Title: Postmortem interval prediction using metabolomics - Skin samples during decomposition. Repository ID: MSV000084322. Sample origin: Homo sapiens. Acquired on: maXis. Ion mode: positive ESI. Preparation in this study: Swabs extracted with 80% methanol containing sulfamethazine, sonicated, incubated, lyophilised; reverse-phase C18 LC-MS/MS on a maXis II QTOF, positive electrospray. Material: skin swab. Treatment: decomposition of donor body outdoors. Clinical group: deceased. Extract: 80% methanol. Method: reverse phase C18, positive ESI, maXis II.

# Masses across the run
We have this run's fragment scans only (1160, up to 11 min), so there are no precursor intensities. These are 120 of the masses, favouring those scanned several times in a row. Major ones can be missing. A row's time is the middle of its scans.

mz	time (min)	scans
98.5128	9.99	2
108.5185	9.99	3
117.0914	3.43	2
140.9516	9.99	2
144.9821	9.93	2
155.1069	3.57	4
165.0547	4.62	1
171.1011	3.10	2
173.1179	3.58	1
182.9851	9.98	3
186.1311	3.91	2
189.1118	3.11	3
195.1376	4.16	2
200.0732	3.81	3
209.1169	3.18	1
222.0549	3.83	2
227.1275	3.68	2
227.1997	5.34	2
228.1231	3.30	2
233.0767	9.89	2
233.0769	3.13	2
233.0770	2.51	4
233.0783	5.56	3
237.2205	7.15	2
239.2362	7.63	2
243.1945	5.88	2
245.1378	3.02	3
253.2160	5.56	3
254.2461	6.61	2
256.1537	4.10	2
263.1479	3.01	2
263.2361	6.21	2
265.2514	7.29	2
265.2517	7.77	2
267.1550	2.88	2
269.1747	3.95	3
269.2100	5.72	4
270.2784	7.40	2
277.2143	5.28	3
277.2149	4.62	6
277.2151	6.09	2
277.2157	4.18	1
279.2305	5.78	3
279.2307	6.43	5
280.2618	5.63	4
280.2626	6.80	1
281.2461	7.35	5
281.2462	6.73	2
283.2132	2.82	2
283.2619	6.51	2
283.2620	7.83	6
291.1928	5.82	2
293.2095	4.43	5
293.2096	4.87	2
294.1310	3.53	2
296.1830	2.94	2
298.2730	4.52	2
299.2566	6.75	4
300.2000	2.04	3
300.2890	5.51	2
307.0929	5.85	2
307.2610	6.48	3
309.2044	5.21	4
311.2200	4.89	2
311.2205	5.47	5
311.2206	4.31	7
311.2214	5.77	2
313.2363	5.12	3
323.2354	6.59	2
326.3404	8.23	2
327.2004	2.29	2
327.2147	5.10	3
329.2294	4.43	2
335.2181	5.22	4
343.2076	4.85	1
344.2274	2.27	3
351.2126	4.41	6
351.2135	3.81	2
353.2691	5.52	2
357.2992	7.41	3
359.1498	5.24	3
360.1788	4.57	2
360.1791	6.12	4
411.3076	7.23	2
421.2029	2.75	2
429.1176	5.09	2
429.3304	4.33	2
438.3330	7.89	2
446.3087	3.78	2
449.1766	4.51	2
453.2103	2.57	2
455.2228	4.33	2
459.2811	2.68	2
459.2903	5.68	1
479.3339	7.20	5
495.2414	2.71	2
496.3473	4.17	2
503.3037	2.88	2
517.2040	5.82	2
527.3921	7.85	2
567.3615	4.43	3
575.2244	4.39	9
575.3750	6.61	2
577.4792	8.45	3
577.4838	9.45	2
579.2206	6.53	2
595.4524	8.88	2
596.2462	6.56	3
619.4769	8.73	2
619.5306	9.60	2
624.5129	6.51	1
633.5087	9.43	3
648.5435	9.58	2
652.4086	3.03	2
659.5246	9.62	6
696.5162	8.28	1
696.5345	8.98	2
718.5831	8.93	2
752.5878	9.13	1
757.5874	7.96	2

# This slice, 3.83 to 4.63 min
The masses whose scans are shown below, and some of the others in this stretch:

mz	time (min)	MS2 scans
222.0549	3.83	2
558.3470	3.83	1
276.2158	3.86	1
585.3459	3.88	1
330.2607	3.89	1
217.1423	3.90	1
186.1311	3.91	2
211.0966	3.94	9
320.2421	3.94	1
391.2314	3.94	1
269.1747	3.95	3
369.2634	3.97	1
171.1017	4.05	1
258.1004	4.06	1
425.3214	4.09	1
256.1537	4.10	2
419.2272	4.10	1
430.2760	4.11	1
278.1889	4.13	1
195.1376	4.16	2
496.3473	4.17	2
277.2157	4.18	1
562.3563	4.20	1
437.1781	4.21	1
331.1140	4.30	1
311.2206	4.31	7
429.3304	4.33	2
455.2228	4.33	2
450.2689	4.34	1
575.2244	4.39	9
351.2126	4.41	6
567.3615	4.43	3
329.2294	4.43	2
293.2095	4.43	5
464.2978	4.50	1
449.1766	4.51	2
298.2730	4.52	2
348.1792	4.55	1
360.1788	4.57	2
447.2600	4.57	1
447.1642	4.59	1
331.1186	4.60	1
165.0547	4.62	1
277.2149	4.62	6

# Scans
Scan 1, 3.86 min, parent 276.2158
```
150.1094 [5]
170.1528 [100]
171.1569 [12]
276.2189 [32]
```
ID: Likely formula C14H29NO4 ([M+H]+, ion C14H30NO4+). This scan alone may not settle the call.
Peaks:
m/z 170.1528 C10H20NO+ (C4H10O3 lost)
m/z 276.2189 C14H30NO4+ (precursor)
Ranked candidates for C14H29NO4 [M+H]+:
N-[2-[2-(2-hydroxyethoxy)ethoxy]ethyl]octanamide, CCCCCCCC(=O)NCCOCCOCCO 0.11
something else 0.89

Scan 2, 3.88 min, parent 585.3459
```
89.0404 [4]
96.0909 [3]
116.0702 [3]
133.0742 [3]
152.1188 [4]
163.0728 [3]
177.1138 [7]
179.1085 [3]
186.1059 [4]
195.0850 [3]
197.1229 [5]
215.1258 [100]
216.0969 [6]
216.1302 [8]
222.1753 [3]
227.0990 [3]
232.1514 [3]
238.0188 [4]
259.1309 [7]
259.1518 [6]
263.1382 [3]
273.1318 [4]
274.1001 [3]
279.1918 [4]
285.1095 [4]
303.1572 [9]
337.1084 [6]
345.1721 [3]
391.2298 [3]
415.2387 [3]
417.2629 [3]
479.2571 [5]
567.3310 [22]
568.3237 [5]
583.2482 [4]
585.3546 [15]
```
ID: Ion formula probably C27H53O13+. This ion alone may not settle the call.
Peaks:
m/z 177.1138 C8H17O4+
m/z 215.1258 C11H19O4+
m/z 259.1309 C16H19O3+
m/z 259.1518 C13H23O5+
m/z 303.1572 C18H23O4+
m/z 585.3546 C27H53O13+ (precursor)

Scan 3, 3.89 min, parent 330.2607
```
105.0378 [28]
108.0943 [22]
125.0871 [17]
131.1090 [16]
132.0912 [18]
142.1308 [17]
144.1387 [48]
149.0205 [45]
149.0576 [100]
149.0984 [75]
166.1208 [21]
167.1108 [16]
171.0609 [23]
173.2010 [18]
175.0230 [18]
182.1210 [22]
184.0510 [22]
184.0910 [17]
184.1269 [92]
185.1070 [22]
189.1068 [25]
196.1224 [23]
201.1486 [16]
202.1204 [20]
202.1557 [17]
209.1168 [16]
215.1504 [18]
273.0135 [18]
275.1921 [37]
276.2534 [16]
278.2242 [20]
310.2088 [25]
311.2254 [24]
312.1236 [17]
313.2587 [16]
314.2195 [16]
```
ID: Ion formula probably C18H36NO4+. This scan alone may not settle the call. Much of the strong signal is not assigned to this ion.

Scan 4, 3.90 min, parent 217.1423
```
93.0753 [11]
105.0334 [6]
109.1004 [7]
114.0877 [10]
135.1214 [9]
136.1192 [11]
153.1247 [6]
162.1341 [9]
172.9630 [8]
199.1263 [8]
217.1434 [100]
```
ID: Ion formula probably C11H21O4+. This scan alone may not settle the call.

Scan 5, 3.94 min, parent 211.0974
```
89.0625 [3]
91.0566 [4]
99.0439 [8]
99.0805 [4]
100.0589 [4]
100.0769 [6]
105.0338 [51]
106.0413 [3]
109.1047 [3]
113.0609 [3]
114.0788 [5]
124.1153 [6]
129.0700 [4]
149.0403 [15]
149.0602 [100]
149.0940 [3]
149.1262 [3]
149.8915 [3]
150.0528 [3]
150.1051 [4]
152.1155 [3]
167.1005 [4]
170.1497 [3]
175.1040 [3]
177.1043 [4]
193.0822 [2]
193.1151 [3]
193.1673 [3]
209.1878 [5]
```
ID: Ion formula probably C11H15O4+.
Peaks:
m/z 99.0439 C5H7O2+ (C6H8O2 lost)
m/z 105.0338 C7H5O+ (C4H10O3 lost)
m/z 149.0602 C9H9O2+ (C2H6O2 lost)
Ranked candidates for C11H14O4 [M+H]+:
2-(2-Hydroxyethoxy)ethyl benzoate, O=C(OCCOCCO)c1ccccc1 0.38
something else 0.62

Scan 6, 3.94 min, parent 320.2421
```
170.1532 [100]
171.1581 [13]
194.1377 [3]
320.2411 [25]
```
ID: [M+H]+ of C16H33NO5; best candidate, uncertain: N-[2-[2-[2-(2-hydroxyethoxy)ethoxy]ethoxy]ethyl]octanamide, CCCCCCCC(=O)NCCOCCOCCOCCO. Likely class: Carboxylic acids and derivatives.
Peaks:
m/z 170.1532 C10H20NO+ (C6H14O4 lost)
m/z 320.2411 C16H34NO5+ (precursor)
Ranked candidates for C16H33NO5 [M+H]+:
N-[2-[2-[2-(2-hydroxyethoxy)ethoxy]ethoxy]ethyl]octanamide, CCCCCCCC(=O)NCCOCCOCCOCCO 0.60
something else 0.40

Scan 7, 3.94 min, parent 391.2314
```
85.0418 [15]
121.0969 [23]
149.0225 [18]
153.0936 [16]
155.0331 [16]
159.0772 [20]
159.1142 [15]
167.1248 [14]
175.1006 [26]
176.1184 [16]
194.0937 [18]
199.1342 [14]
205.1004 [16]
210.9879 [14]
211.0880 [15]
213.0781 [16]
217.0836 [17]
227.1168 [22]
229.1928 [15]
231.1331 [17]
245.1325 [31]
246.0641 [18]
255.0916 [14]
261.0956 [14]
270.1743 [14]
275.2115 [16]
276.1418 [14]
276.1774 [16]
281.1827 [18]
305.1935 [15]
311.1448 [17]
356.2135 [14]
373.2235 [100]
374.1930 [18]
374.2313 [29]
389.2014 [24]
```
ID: The ion is C19H35O8+. This scan alone may not settle the call. Much of the strong signal is not assigned to this ion.

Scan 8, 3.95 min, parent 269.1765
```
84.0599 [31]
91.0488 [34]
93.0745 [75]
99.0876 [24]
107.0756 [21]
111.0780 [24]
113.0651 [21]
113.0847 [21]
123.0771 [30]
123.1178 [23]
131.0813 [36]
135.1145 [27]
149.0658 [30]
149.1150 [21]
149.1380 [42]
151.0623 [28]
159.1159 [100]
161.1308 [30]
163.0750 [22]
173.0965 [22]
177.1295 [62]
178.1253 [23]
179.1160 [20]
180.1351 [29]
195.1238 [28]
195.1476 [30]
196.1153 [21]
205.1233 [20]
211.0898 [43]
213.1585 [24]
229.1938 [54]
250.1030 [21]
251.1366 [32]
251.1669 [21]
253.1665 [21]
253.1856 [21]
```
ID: Ion formula probably C15H25O4+. This scan alone may not settle the call.

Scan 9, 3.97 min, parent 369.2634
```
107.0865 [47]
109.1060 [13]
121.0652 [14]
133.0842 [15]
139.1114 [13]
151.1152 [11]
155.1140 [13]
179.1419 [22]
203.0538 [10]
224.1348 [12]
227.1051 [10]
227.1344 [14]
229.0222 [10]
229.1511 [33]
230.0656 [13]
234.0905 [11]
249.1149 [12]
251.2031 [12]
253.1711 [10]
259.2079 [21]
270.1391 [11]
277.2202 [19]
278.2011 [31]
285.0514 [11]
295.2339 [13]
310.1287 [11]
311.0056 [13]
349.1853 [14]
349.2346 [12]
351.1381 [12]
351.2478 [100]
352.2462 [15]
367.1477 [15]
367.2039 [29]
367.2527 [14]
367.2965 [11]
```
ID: Ion formula probably C21H37O5+. This scan alone may not settle the call.

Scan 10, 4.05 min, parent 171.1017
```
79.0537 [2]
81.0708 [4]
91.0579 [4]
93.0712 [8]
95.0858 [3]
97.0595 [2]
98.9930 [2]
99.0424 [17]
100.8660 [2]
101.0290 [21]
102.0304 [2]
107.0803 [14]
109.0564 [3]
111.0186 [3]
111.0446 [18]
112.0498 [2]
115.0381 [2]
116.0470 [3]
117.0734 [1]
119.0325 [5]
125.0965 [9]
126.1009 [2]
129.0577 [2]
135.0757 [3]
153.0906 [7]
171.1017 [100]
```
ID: Likely formula C9H14O3 ([M+H]+, ion C9H15O3+).
Peaks:
m/z 79.0537 C6H7+ (C3H8O3 lost)
m/z 81.0708 C6H9+ (C3H6O3 lost)
m/z 93.0712 C7H9+ (C2H6O3 lost)
m/z 95.0858 C7H11+ (C2H4O3 lost)
m/z 99.0424 C5H7O2+ (C4H8O lost)
m/z 111.0446 C6H7O2+ (C3H8O lost)
m/z 115.0381 C5H7O3+ (C4H8 lost)
m/z 125.0965 C8H13O+ (CH2O2 lost)
m/z 153.0906 C9H13O2+ (H2O lost)
m/z 171.1017 C9H15O3+ (precursor)

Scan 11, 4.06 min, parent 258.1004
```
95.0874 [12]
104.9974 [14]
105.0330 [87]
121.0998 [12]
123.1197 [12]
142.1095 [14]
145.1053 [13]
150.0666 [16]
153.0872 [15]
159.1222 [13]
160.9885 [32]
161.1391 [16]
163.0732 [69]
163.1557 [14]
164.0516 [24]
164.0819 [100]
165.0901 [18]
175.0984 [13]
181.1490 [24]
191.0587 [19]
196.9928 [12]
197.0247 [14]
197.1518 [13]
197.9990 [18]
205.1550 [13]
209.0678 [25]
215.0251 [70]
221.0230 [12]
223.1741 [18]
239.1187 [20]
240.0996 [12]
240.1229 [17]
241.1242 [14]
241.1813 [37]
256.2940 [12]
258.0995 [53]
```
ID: Unassigned.

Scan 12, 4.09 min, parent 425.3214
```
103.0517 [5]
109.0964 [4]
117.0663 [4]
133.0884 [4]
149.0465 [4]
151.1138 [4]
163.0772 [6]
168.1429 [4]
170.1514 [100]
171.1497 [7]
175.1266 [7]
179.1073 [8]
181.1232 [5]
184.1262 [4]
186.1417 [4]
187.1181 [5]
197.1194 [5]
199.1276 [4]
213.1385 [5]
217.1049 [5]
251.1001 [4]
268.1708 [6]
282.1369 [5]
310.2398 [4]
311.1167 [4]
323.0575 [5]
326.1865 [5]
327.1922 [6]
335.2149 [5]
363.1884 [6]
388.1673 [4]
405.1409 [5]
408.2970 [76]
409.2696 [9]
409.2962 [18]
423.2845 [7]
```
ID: Precursor loses NH3 to 408.2970.

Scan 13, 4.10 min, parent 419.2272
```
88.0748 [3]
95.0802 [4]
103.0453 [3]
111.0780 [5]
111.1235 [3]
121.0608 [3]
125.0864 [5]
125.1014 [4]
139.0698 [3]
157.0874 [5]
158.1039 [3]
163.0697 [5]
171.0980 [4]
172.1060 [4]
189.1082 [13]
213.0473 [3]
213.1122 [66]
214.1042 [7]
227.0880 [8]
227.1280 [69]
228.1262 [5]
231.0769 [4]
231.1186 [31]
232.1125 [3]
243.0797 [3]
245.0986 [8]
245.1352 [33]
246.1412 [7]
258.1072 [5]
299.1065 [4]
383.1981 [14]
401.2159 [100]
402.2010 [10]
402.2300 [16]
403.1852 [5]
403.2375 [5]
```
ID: Ion formula probably C20H35O9+.
Peaks:
m/z 157.0874 C8H13O3+
m/z 213.1122 C11H17O4+
m/z 227.0880 C18H11+
m/z 227.1280 C12H19O4+ (C8H16O5 lost)
m/z 401.2159 C20H33O8+ (H2O lost)

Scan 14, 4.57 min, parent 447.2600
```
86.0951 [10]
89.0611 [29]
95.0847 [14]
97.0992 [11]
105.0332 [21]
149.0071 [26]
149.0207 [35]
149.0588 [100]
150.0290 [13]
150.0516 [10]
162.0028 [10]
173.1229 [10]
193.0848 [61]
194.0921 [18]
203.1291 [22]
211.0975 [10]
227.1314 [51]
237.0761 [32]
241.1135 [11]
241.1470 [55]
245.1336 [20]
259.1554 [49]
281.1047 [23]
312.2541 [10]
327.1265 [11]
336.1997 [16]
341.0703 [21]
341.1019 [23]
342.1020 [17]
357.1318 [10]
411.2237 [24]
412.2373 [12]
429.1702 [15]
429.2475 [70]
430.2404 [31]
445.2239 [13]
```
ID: Precursor loses H2O to 429.2475. Small ions: 89.0611 C4H9O2+, 86.0951 C5H12N+. Ranked ion formulas (unconfirmed): C23H35N4O5+, score 0.17.

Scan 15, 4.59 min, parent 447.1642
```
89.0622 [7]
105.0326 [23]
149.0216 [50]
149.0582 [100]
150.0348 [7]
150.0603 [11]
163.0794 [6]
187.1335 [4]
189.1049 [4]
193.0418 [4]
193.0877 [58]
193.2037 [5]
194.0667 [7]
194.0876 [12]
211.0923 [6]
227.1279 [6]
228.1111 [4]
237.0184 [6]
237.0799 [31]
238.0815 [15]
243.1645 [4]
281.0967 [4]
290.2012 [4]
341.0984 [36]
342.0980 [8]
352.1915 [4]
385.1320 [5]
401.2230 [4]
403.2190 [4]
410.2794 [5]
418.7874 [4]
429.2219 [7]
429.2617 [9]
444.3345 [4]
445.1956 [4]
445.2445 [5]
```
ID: Likely formula C23H26O9 ([M+H]+, ion C23H27O9+). Likely class: Benzene and substituted derivatives.
Peaks:
m/z 105.0326 C7H5O+
m/z 149.0582 C9H9O2+
m/z 187.1335 C10H19O3+
m/z 193.0877 C11H13O3+
m/z 227.1279 C12H19O4+
m/z 281.0967 C21H13O+
m/z 341.0984 C19H17O6+ (C4H10O3 lost)
m/z 385.1320 C21H21O7+ (C2H6O2 lost)
Ranked candidates for C23H26O9 [M+H]+:
O=C(OCCOCCOC(=O)c1ccccc1C(=O)OCCOCCO)c1ccccc1 (in silico) 0.22
something else 0.78

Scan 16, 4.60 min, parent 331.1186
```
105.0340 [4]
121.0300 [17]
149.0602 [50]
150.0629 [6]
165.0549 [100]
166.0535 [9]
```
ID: Ion formula probably C18H19O6+. This scan alone may not settle the call.
Peaks:
m/z 121.0300 C7H5O2+
m/z 149.0602 C9H9O2+ (C9H10O4 lost)
m/z 165.0549 C9H9O3+ (C9H10O3 lost)

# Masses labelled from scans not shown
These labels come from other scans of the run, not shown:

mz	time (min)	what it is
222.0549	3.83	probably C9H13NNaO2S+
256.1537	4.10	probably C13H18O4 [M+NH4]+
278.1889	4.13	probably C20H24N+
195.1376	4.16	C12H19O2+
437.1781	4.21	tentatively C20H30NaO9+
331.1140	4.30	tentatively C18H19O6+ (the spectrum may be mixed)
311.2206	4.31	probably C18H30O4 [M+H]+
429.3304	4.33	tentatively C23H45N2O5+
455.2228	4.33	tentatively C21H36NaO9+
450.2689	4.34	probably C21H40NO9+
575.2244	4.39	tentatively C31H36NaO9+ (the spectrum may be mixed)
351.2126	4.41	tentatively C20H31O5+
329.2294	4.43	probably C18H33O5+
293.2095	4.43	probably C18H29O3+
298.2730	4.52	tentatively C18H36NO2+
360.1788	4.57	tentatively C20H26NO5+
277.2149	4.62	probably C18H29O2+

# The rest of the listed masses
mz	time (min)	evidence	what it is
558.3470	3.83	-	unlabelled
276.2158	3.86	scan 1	probably C14H29NO4 [M+H]+
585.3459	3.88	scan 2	tentatively C27H53O13+
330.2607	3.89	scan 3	tentatively C18H36NO4+ (the spectrum may be mixed)
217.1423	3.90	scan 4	tentatively C11H21O4+
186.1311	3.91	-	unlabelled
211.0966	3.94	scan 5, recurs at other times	tentatively C11H15O4+ (perhaps background, or a peak's tail)
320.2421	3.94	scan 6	tentatively N-[2-[2-[2-(2-hydroxyethoxy)ethoxy]ethoxy]ethyl]octanamide, C16H33NO5 [M+H]+, usually a lab contaminant
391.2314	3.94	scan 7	probably C19H35O8+ (the spectrum may be mixed)
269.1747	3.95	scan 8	tentatively C15H25O4+
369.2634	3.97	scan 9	tentatively C21H37O5+
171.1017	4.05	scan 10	probably C9H14O3 [M+H]+
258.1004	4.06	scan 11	unlabelled
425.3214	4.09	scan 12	unlabelled
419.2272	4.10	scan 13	tentatively C20H35O9+
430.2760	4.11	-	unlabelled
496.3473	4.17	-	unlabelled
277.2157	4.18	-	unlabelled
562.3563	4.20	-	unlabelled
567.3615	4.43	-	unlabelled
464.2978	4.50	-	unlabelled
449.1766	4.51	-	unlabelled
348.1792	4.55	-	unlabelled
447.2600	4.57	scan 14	unlabelled
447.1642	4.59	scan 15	probably C23H26O9 [M+H]+
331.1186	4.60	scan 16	tentatively C18H19O6+
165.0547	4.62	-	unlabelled